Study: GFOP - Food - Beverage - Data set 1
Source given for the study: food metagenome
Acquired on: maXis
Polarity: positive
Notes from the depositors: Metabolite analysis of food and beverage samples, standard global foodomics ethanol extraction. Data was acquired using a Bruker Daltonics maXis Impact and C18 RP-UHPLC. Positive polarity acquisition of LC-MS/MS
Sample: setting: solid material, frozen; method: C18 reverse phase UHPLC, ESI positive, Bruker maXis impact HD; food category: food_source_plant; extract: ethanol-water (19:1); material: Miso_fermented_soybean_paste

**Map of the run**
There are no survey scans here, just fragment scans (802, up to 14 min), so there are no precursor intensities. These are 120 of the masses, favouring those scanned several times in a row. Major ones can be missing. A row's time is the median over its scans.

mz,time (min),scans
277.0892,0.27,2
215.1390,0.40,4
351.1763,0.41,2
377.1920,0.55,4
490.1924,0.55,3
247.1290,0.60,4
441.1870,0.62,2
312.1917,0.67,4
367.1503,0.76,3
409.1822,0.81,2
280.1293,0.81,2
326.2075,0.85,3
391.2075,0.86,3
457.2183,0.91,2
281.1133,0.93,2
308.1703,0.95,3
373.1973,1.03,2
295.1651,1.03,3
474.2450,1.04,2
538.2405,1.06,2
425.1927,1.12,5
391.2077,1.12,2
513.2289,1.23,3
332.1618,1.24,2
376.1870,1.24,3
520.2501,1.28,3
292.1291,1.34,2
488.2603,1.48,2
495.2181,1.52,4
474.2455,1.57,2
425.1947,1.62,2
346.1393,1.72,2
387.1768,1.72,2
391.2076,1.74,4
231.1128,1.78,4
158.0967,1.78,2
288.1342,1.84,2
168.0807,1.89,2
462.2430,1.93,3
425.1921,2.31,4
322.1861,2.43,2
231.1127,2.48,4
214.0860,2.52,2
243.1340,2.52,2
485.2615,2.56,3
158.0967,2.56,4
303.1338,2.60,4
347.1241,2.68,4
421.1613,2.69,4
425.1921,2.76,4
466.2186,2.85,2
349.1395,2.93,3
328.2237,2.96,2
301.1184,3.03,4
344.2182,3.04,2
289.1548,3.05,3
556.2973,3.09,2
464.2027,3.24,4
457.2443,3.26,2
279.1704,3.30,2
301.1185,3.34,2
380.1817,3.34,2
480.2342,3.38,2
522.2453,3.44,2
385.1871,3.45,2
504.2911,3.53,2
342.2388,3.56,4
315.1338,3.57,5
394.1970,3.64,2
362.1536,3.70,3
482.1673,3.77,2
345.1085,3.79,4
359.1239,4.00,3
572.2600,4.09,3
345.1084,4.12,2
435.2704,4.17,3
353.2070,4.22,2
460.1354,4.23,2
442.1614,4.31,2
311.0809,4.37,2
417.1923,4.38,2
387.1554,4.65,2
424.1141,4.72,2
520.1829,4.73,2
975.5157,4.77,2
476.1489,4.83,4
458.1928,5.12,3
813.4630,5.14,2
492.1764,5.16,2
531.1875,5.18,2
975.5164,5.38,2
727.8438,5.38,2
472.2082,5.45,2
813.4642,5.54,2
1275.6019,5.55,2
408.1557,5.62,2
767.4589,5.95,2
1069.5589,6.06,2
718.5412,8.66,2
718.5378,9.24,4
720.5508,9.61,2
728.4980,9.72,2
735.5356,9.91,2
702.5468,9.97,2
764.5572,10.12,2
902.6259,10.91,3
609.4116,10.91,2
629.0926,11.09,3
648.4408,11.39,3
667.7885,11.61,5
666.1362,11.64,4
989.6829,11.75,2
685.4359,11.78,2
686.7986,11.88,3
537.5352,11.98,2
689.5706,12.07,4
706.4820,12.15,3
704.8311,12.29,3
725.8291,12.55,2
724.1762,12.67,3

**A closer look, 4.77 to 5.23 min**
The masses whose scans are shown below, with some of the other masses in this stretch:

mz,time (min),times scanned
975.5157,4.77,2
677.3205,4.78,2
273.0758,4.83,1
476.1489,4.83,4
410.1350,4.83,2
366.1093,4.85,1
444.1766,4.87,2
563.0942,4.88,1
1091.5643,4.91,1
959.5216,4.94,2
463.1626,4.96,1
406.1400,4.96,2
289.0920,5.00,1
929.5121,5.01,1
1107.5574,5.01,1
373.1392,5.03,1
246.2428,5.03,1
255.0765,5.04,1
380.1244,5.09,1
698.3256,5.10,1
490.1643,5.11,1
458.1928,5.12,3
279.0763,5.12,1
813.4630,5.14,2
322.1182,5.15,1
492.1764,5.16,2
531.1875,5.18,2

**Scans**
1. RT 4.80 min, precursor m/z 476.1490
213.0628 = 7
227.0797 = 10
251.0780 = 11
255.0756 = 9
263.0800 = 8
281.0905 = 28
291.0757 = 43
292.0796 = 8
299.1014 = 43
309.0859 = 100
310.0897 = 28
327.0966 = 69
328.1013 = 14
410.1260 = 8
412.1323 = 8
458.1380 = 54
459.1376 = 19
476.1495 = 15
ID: Likely formula C22H25N3O7S ([M+H]+, ion C22H26N3O7S+). Estimated probability 0.99.
Peak assignments: 255.0756 C14H11N2O3+; 281.0905 C13H15NO6+•; 291.0757 C17H11N2O3+; 299.1014 C13H17NO7+•; 309.0859 C14H15NO7+•; 412.1323 C21H22N3O4S+ (loss of CH2O2 + H2O); 458.1380 C22H24N3O6S+ (loss of H2O); 476.1495 C22H26N3O7S+ (precursor)

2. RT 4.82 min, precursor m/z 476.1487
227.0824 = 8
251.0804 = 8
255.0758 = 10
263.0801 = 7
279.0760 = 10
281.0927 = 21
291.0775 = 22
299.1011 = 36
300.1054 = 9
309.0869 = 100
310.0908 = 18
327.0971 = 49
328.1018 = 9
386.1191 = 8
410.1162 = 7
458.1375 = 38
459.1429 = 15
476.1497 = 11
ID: Likely formula C22H25N3O7S ([M+H]+, ion C22H26N3O7S+). Estimated probability 0.99.
Peak assignments: 227.0824 C13H11N2O2+; 255.0758 C14H11N2O3+; 279.0760 C16H11N2O3+ (loss of C6H15NO4S); 281.0927 C16H13N2O3+ (loss of C6H13NO4S); 291.0775 C17H11N2O3+; 299.1011 C13H17NO7+•; 309.0869 C17H13N2O4+ (loss of C5H13NO3S); 327.0971 C17H15N2O5+ (loss of C5H11NO2S); 410.1162 C21H20N3O4S+; 458.1375 C22H24N3O6S+ (loss of H2O); 476.1497 C22H26N3O7S+ (precursor)

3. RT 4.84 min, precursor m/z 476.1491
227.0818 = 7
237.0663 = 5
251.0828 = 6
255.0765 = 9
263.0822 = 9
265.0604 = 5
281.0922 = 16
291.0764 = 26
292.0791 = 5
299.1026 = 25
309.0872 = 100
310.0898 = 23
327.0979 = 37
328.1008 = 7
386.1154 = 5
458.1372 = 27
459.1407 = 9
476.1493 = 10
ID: Likely formula C22H25N3O7S ([M+H]+, ion C22H26N3O7S+). Estimated probability 0.99.
Peak assignments: 227.0818 C13H11N2O2+; 237.0663 C14H9N2O2+; 255.0765 C14H11N2O3+; 263.0822 C16H11N2O2+; 265.0604 C15H9N2O3+; 281.0922 C16H13N2O3+ (loss of C6H13NO4S); 291.0764 C17H11N2O3+; 299.1026 C16H15N2O4+ (loss of C6H11NO3S); 309.0872 C17H13N2O4+ (loss of C5H13NO3S); 327.0979 C17H15N2O5+ (loss of C5H11NO2S); 386.1154 C22H16N3O4+; 458.1372 C22H24N3O6S+ (loss of H2O); 476.1493 C22H26N3O7S+ (precursor)

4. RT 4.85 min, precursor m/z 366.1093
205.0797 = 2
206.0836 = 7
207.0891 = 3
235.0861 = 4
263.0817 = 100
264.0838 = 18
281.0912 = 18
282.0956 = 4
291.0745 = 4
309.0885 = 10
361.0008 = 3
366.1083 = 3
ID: Likely formula C19H15N3O5 ([M+H]+, ion C19H16N3O5+). Estimated probability 0.95.
Peak assignments: 235.0861 C15H11N2O+ (loss of C4H5NO4); 263.0817 C16H11N2O2+ (loss of C3H5NO3); 309.0885 C17H13N2O4+ (loss of C2H3NO); 366.1083 C19H16N3O5+ (precursor)
Structure candidates for C19H15N3O5 [M+H]+, most likely first: O=C(O)CNC(=O)c1cc2c([nH]c3ccccc32)c(-c2ccc(CO)o2)n1 (in silico) (18%); none of these (82%)

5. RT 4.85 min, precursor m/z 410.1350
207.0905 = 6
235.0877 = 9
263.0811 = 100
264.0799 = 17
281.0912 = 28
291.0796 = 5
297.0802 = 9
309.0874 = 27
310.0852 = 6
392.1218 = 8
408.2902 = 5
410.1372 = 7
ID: Likely formula C21H19N3O6 ([M+H]+, ion C21H20N3O6+). Estimated probability 0.94.
Peak assignments: 235.0877 C15H11N2O+ (loss of C6H9NO5); 263.0811 C16H11N2O2+ (loss of C5H9NO4); 281.0912 C13H15NO6+•; 309.0874 C17H13N2O4+ (loss of C4H7NO2); 410.1372 C21H20N3O6+ (precursor)
Structure candidates for C21H19N3O6 [M+H]+, most likely first: CC(O)C(NC(=O)c1cc2c([nH]c3ccccc32)c(-c2ccc(CO)o2)n1)C(=O)O (in silico) (16%); none of these (84%)

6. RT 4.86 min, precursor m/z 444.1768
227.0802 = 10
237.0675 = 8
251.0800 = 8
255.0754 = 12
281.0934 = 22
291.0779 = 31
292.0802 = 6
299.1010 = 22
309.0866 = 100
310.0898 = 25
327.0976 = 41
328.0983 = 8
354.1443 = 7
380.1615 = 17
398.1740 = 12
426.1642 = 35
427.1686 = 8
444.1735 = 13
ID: Likely formula C22H25N3O7 ([M+H]+, ion C22H26N3O7+). Estimated probability 0.95. Class: Harmala alkaloids.
Peak assignments: 227.0802 C10H13NO5+•; 281.0934 C16H13N2O3+ (loss of C6H13NO4); 299.1010 C13H17NO7+•; 309.0866 C17H13N2O4+ (loss of C5H13NO3); 327.0976 C17H15N2O5+ (loss of C5H11NO2); 354.1443 C19H20N3O4+ (loss of C3H6O3); 380.1615 C21H22N3O4+ (loss of CH2O2 + H2O); 444.1735 C22H26N3O7+ (precursor)

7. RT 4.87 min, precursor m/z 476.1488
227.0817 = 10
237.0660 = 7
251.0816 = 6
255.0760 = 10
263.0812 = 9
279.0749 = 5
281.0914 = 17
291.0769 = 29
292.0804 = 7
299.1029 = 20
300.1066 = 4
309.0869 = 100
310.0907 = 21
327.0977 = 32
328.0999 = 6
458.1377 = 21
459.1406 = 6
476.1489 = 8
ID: Likely formula C22H25N3O7S ([M+H]+, ion C22H26N3O7S+). Estimated probability 0.99.
Peak assignments: 227.0817 C13H11N2O2+; 237.0660 C14H9N2O2+; 251.0816 C15H11N2O2+; 255.0760 C14H11N2O3+; 263.0812 C16H11N2O2+; 281.0914 C16H13N2O3+ (loss of C6H13NO4S); 291.0769 C17H11N2O3+; 299.1029 C16H15N2O4+ (loss of C6H11NO3S); 309.0869 C17H13N2O4+ (loss of C5H13NO3S); 327.0977 C17H15N2O5+ (loss of C5H11NO2S); 458.1377 C22H24N3O6S+ (loss of H2O); 476.1489 C22H26N3O7S+ (precursor)

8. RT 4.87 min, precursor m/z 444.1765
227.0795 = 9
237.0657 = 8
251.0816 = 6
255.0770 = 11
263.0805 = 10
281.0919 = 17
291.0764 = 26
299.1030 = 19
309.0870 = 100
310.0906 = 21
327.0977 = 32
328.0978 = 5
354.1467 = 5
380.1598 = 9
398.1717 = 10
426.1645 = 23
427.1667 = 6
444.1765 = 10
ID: Likely formula C22H25N3O7 ([M+H]+, ion C22H26N3O7+). Estimated probability 0.95. Class: Harmala alkaloids.
Peak assignments: 237.0657 C14H9N2O2+; 251.0816 C15H11N2O2+ (loss of C7H15NO5); 255.0770 C14H11N2O3+ (loss of C8H15NO4); 281.0919 C16H13N2O3+ (loss of C6H13NO4); 299.1030 C16H15N2O4+ (loss of C6H11NO3); 309.0870 C17H13N2O4+ (loss of C5H13NO3); 327.0977 C17H15N2O5+ (loss of C5H11NO2); 328.0978 C21H14NO3+; 380.1598 C21H22N3O4+ (loss of CH2O2 + H2O); 398.1717 C21H24N3O5+ (loss of CH2O2); 444.1765 C22H26N3O7+ (precursor)

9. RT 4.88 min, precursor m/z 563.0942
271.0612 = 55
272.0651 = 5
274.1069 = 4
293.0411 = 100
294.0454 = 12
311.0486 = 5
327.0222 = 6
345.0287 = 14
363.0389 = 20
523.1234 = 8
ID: Ion formula C30H20NaO10+; adduct and structure open. Estimated probability 0.99. Class: Isoflavonoids.
Peak assignments: 271.0612 C15H11O5+; 293.0411 C15H10NaO5+

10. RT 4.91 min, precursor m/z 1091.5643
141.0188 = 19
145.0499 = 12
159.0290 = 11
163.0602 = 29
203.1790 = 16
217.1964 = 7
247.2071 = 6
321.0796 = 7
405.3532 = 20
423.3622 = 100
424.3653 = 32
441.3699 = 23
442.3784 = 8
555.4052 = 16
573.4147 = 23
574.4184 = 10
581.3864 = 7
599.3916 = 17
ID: Likely formula C53H86O23 ([M+H]+, ion C53H87O23+). Estimated probability 0.98.
Peak assignments: 141.0188 C6H5O4+; 145.0499 C6H9O4+; 159.0290 C6H7O5+; 163.0602 C6H11O5+; 203.1790 C15H23+; 217.1964 C16H25+; 247.2071 C17H27O+; 405.3532 C30H45+; 423.3622 C30H47O+
Structure candidates for C53H86O23 [M+H]+, most likely first: CC1(C)CC(OC2OCC(O)C(O)C2O)C2(C)CCC3(C)C(=CCC4C5(C)CCC(OC6OC(C(=O)O)C(O)C(O)C6OC6OC(CO)C(O)C(O)C6OC6OC(CO)C(O)C(O)C6O)C(C)(CO)C5CCC43C)C2C1 (in silico) (9%); CC1(C)CC2C3=CCC4C5(C)CCC(OC6OC(C(=O)O)C(O)C(O)C6OC6OC(CO)C(O)C(O)C6OC6OC(CO)C(O)C(O)C6O)C(C)(CO)C5CCC4(C)C3(C)CCC2(C)CC1OC1OCC(O)C(O)C1O (8%); none of these (83%)

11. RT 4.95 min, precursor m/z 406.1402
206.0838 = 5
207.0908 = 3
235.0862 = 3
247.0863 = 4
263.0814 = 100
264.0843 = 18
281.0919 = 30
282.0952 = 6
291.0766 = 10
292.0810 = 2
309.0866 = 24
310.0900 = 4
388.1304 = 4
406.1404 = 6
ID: Likely formula C22H19N3O5 ([M+H]+, ion C22H20N3O5+). Estimated probability 0.98.
Peak assignments: 263.0814 C16H11N2O2+ (loss of C6H9NO3); 281.0919 C16H13N2O3+ (loss of C6H7NO2); 291.0766 C17H11N2O3+ (loss of C5H9NO2); 309.0866 C17H13N2O4+ (loss of C5H7NO); 406.1404 C22H20N3O5+ (precursor)
Structure candidates for C22H19N3O5 [M+H]+, most likely first: O=C(O)C1CCCN1C(=O)c1cc2c([nH]c3ccccc32)c(-c2ccc(CO)o2)n1 (in silico) (21%); none of these (79%)

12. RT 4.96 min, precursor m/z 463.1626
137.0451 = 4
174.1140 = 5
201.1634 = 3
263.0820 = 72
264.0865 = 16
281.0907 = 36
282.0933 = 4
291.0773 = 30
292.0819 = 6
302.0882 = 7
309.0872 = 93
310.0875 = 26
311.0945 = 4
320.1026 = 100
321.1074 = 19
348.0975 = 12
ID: Likely formula C24H22N4O6 ([M+H]+, ion C24H23N4O6+). Estimated probability 0.91.
Peak assignments: 263.0820 C16H11N2O2+; 281.0907 C13H15NO6+•; 291.0773 C17H11N2O3+ (loss of C7H12N2O3); 309.0872 C17H13N2O4+ (loss of C7H10N2O2); 310.0875 C21H12NO2+ (loss of C3H11N3O4); 320.1026 C18H14N3O3+ (loss of C6H9NO3); 348.0975 C19H14N3O4+ (loss of C5H9NO2)
Structure candidates for C24H22N4O6 [M+H]+, most likely first: O=C(NCC(=O)N1CCCC1C(=O)O)c1cc2c([nH]c3ccccc32)c(-c2ccc(CO)o2)n1 (in silico) (20%); none of these (80%)

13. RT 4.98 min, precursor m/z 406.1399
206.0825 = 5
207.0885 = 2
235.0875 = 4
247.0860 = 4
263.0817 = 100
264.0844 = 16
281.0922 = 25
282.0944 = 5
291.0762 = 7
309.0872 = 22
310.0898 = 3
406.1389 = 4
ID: Likely formula C22H19N3O5 ([M+H]+, ion C22H20N3O5+). Estimated probability 0.98.
Peak assignments: 263.0817 C16H11N2O2+ (loss of C6H9NO3); 281.0922 C16H13N2O3+ (loss of C6H7NO2); 291.0762 C17H11N2O3+ (loss of C5H9NO2); 309.0872 C17H13N2O4+ (loss of C5H7NO); 406.1389 C22H20N3O5+ (precursor)
Structure candidates for C22H19N3O5 [M+H]+, most likely first: O=C(O)C1CCCN1C(=O)c1cc2c([nH]c3ccccc32)c(-c2ccc(CO)o2)n1 (in silico) (21%); none of these (79%)

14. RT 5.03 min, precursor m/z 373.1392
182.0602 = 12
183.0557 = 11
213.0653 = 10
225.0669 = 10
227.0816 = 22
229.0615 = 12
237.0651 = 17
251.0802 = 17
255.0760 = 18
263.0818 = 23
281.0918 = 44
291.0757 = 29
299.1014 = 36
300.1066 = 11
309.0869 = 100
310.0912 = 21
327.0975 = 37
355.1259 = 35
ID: Level 4: C19H20N2O6 | [M+H]+.
Peak assignments: 182.0602 C12H8NO+ (loss of C7H13NO5); 183.0557 C11H7N2O+ (loss of C8H14O5); 213.0653 C12H9N2O2+ (loss of C7H12O4); 225.0669 C13H9N2O2+ (loss of C6H12O4); 227.0816 C13H11N2O2+ (loss of C6H10O4); 229.0615 C12H9N2O3+ (loss of C7H12O3); 237.0651 C14H9N2O2+ (loss of C5H12O4); 251.0802 C12H13NO5+•; 255.0760 C14H11N2O3+ (loss of C5H10O3); 263.0818 C16H11N2O2+; 281.0918 C16H13N2O3+ (loss of C3H8O3); 291.0757 C17H11N2O3+; 309.0869 C17H13N2O4+; 327.0975 C17H15N2O5+ (loss of C2H6O)

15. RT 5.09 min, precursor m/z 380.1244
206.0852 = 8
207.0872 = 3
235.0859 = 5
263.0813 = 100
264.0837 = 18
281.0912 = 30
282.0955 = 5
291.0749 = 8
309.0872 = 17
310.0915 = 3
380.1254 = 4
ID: Likely formula C20H17N3O5 ([M+H]+, ion C20H18N3O5+). Estimated probability 0.95.
Peak assignments: 235.0859 C15H11N2O+ (loss of C5H7NO4); 263.0813 C16H11N2O2+ (loss of C4H7NO3); 281.0912 C16H13N2O3+ (loss of C4H5NO2); 309.0872 C17H13N2O4+ (loss of C3H5NO); 380.1254 C20H18N3O5+ (precursor)
Structure candidates for C20H17N3O5 [M+H]+, most likely first: CC(NC(=O)c1cc2c([nH]c3ccccc32)c(-c2ccc(CO)o2)n1)C(=O)O (in silico) (20%); none of these (80%)

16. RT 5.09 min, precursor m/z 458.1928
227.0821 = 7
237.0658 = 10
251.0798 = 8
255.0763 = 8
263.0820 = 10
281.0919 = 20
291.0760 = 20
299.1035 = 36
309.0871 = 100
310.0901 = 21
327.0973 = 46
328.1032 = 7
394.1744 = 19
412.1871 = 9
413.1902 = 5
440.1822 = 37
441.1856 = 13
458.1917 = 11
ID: Likely formula C23H27N3O7 ([M+H]+, ion C23H28N3O7+). Estimated probability 0.93.
Peak assignments: 227.0821 C13H11N2O2+; 237.0658 C14H9N2O2+; 255.0763 C14H11N2O3+; 263.0820 C16H11N2O2+ (loss of C7H17NO5); 281.0919 C16H13N2O3+ (loss of C7H15NO4); 299.1035 C16H15N2O4+ (loss of C7H13NO3); 309.0871 C17H13N2O4+ (loss of C6H15NO3); 327.0973 C17H15N2O5+ (loss of C6H13NO2); 394.1744 C19H26N2O7+•; 412.1871 C22H26N3O5+ (loss of CH2O2); 440.1822 C23H26N3O6+ (loss of H2O); 458.1917 C23H28N3O7+ (precursor)

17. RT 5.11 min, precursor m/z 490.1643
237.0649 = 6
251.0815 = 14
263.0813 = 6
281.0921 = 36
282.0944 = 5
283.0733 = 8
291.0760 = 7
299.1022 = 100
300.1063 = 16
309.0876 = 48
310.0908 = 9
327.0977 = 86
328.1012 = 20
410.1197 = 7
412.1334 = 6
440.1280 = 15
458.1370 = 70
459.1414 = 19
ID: Ranked ion formulas (unconfirmed): C23H28N3O7S+, score 0.21.

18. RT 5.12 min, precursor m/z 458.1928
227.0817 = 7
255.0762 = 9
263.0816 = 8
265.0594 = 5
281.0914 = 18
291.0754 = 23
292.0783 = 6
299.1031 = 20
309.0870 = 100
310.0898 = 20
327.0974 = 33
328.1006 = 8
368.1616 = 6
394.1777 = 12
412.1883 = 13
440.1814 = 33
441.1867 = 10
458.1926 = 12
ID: Likely formula C23H27N3O7 ([M+H]+, ion C23H28N3O7+). Estimated probability 0.93.
Peak assignments: 227.0817 C13H11N2O2+; 255.0762 C14H11N2O3+; 263.0816 C16H11N2O2+ (loss of C7H17NO5); 281.0914 C16H13N2O3+ (loss of C7H15NO4); 291.0754 C14H13NO6+•; 299.1031 C16H15N2O4+ (loss of C7H13NO3); 309.0870 C17H13N2O4+ (loss of C6H15NO3); 327.0974 C17H15N2O5+ (loss of C6H13NO2); 368.1616 C20H22N3O4+ (loss of C3H6O3); 394.1777 C22H24N3O4+ (loss of CH2O2 + H2O); 412.1883 C22H26N3O5+ (loss of CH2O2); 440.1814 C23H26N3O6+ (loss of H2O); 458.1926 C23H28N3O7+ (precursor)

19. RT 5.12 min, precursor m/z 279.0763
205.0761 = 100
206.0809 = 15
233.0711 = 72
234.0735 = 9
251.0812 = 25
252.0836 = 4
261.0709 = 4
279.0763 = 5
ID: Likely formula C16H10N2O3 ([M+H]+, ion C16H11N2O3+). Estimated probability 0.99.
Peak assignments: 205.0761 C14H9N2+ (loss of C2H2O3); 233.0711 C15H9N2O+ (loss of CH2O2); 251.0812 C15H11N2O2+ (loss of CO); 279.0763 C16H11N2O3+ (precursor)
Structure candidates for C16H10N2O3 [M+H]+, most likely first: 1-(furan-3-yl)-9H-pyrido[3,4-b]indole-3-carboxylic acid, O=C(O)c1cc2c([nH]c3ccccc32)c(-c2ccoc2)n1 (17%); Dehydroxymethylflazine, O=C(O)c1cc2c([nH]c3ccccc32)c(-c2ccco2)n1 (15%); none of these (68%)

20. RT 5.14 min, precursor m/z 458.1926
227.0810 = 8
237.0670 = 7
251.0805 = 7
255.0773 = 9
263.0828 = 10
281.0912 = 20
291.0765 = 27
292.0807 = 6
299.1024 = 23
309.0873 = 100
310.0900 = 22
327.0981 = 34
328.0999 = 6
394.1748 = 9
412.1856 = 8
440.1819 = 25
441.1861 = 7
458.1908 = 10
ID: Likely formula C23H27N3O7 ([M+H]+, ion C23H28N3O7+). Estimated probability 0.93.
Peak assignments: 227.0810 C13H11N2O2+; 237.0670 C14H9N2O2+; 255.0773 C14H11N2O3+; 263.0828 C16H11N2O2+ (loss of C7H17NO5); 281.0912 C16H13N2O3+ (loss of C7H15NO4); 299.1024 C16H15N2O4+ (loss of C7H13NO3); 309.0873 C17H13N2O4+ (loss of C6H15NO3); 327.0981 C17H15N2O5+ (loss of C6H13NO2); 412.1856 C22H26N3O5+ (loss of CH2O2); 440.1819 C23H26N3O6+ (loss of H2O); 458.1908 C23H28N3O7+ (precursor)

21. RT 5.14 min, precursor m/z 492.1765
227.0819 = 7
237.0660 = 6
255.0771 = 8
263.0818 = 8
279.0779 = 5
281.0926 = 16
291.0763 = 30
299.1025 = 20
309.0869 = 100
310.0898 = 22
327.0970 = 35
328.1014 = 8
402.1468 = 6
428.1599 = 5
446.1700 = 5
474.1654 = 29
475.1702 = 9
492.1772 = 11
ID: Likely formula C26H25N3O7 ([M+H]+, ion C26H26N3O7+). Estimated probability 0.97. Class: Carboxylic acids and derivatives.
Peak assignments: 227.0819 C13H11N2O2+; 237.0660 C14H9N2O2+; 255.0771 C14H11N2O3+; 263.0818 C16H11N2O2+; 279.0779 C16H11N2O3+; 281.0926 C16H13N2O3+; 291.0763 C17H11N2O3+; 299.1025 C16H15N2O4+ (loss of C10H11NO3); 309.0869 C17H13N2O4+ (loss of C9H13NO3); 327.0970 C17H15N2O5+ (loss of C9H11NO2); 428.1599 C25H22N3O4+ (loss of CH2O2 + H2O); 446.1700 C25H24N3O5+ (loss of CH2O2); 474.1654 C26H24N3O6+ (loss of H2O); 492.1772 C26H26N3O7+ (precursor)

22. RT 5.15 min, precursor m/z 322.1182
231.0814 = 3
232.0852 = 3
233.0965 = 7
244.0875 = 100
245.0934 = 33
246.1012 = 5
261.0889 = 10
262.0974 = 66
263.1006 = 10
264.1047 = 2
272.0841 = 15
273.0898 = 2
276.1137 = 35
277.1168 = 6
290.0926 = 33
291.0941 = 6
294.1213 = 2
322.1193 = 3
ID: Likely formula C18H15N3O3 ([M+H]+, ion C18H16N3O3+). Estimated probability 0.98.
Peak assignments: 233.0965 C17H13O+ (loss of CH3N3O2); 244.0875 C16H10N3+ (loss of C2H6O3); 262.0974 C16H12N3O+ (loss of C2H4O2); 276.1137 C17H14N3O+ (loss of CH2O2); 290.0926 C17H12N3O2+ (loss of CH4O); 322.1193 C18H16N3O3+ (precursor)

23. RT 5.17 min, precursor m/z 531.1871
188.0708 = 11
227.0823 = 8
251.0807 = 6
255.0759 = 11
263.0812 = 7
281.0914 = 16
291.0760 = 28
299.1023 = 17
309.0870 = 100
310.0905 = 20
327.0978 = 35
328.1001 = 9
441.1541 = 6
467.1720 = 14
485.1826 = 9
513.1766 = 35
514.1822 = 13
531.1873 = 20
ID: Likely formula C28H26N4O7 ([M+H]+, ion C28H27N4O7+). Estimated probability 0.99.
Peak assignments: 188.0708 C11H10NO2+; 227.0823 C13H11N2O2+; 251.0807 C15H11N2O2+; 255.0759 C14H11N2O3+; 263.0812 C16H11N2O2+; 281.0914 C16H13N2O3+; 291.0760 C17H11N2O3+; 299.1023 C16H15N2O4+; 309.0870 C17H13N2O4+; 327.0978 C17H15N2O5+; 467.1720 C27H23N4O4+ (loss of CH2O2 + H2O); 485.1826 C27H25N4O5+ (loss of CH2O2); 513.1766 C28H25N4O6+ (loss of H2O); 531.1873 C28H27N4O7+ (precursor)

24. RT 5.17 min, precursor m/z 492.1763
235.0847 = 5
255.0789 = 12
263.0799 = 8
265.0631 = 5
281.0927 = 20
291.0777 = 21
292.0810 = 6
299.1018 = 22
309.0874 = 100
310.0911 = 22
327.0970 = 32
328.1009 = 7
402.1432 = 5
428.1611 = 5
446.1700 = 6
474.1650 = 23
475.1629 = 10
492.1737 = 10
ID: Likely formula C26H25N3O7 ([M+H]+, ion C26H26N3O7+). Estimated probability 0.97. Class: Carboxylic acids and derivatives.
Peak assignments: 255.0789 C17H9N3+•; 281.0927 C16H13N2O3+; 291.0777 C17H11N2O3+; 299.1018 C16H15N2O4+ (loss of C10H11NO3); 309.0874 C17H13N2O4+ (loss of C9H13NO3); 327.0970 C17H15N2O5+ (loss of C9H11NO2); 428.1611 C25H22N3O4+ (loss of CH2O2 + H2O); 446.1700 C25H24N3O5+ (loss of CH2O2); 474.1650 C26H24N3O6+ (loss of H2O); 492.1737 C26H26N3O7+ (precursor)

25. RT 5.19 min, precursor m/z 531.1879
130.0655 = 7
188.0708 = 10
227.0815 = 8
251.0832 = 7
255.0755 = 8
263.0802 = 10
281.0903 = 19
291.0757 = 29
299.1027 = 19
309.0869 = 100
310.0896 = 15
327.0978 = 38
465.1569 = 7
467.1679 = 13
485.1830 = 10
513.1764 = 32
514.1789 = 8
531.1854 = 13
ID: Likely formula C28H26N4O7 ([M+H]+, ion C28H27N4O7+). Estimated probability 0.99.
Peak assignments: 130.0655 C9H8N+; 188.0708 C11H10NO2+; 227.0815 C13H11N2O2+; 281.0903 C13H15NO6+•; 291.0757 C17H11N2O3+; 299.1027 C16H15N2O4+; 309.0869 C17H13N2O4+; 327.0978 C17H15N2O5+; 465.1569 C27H21N4O4+; 467.1679 C24H25N3O7+•; 485.1830 C27H25N4O5+ (loss of CH2O2); 513.1764 C28H25N4O6+ (loss of H2O); 531.1854 C28H27N4O7+ (precursor)

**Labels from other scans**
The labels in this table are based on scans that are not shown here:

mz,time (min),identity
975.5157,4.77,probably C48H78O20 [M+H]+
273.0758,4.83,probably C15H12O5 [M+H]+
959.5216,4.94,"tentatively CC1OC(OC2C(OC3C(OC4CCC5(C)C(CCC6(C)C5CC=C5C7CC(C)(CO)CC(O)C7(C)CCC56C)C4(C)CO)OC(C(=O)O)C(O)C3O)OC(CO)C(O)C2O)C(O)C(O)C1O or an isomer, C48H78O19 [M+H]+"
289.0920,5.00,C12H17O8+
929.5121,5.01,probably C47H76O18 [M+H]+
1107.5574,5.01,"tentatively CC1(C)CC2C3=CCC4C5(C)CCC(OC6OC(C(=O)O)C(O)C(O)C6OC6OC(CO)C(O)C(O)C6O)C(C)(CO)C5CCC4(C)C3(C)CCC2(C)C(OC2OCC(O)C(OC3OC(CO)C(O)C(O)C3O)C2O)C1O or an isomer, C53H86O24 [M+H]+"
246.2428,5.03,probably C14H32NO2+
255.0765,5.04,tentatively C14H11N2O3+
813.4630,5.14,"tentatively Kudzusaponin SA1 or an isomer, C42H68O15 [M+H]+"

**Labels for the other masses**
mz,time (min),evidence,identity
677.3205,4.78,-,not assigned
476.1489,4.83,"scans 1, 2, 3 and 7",probably C22H25N3O7S [M+H]+
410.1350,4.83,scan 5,probably C21H19N3O6 [M+H]+
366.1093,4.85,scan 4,probably C19H15N3O5 [M+H]+
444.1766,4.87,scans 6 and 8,probably C22H25N3O7 [M+H]+
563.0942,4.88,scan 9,C30H20NaO10+
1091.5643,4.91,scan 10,probably C53H86O23 [M+H]+
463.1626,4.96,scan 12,probably C24H22N4O6 [M+H]+
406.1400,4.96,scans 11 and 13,probably C22H19N3O5 [M+H]+
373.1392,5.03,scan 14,probably C19H20N2O6 [M+H]+
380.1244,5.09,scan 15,probably C20H17N3O5 [M+H]+
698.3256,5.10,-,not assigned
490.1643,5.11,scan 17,not assigned
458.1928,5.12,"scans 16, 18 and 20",probably C23H27N3O7 [M+H]+
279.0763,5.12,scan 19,probably C16H10N2O3 [M+H]+
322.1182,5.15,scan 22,probably C18H15N3O3 [M+H]+
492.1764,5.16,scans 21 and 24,probably C26H25N3O7 [M+H]+
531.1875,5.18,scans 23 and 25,probably C28H26N4O7 [M+H]+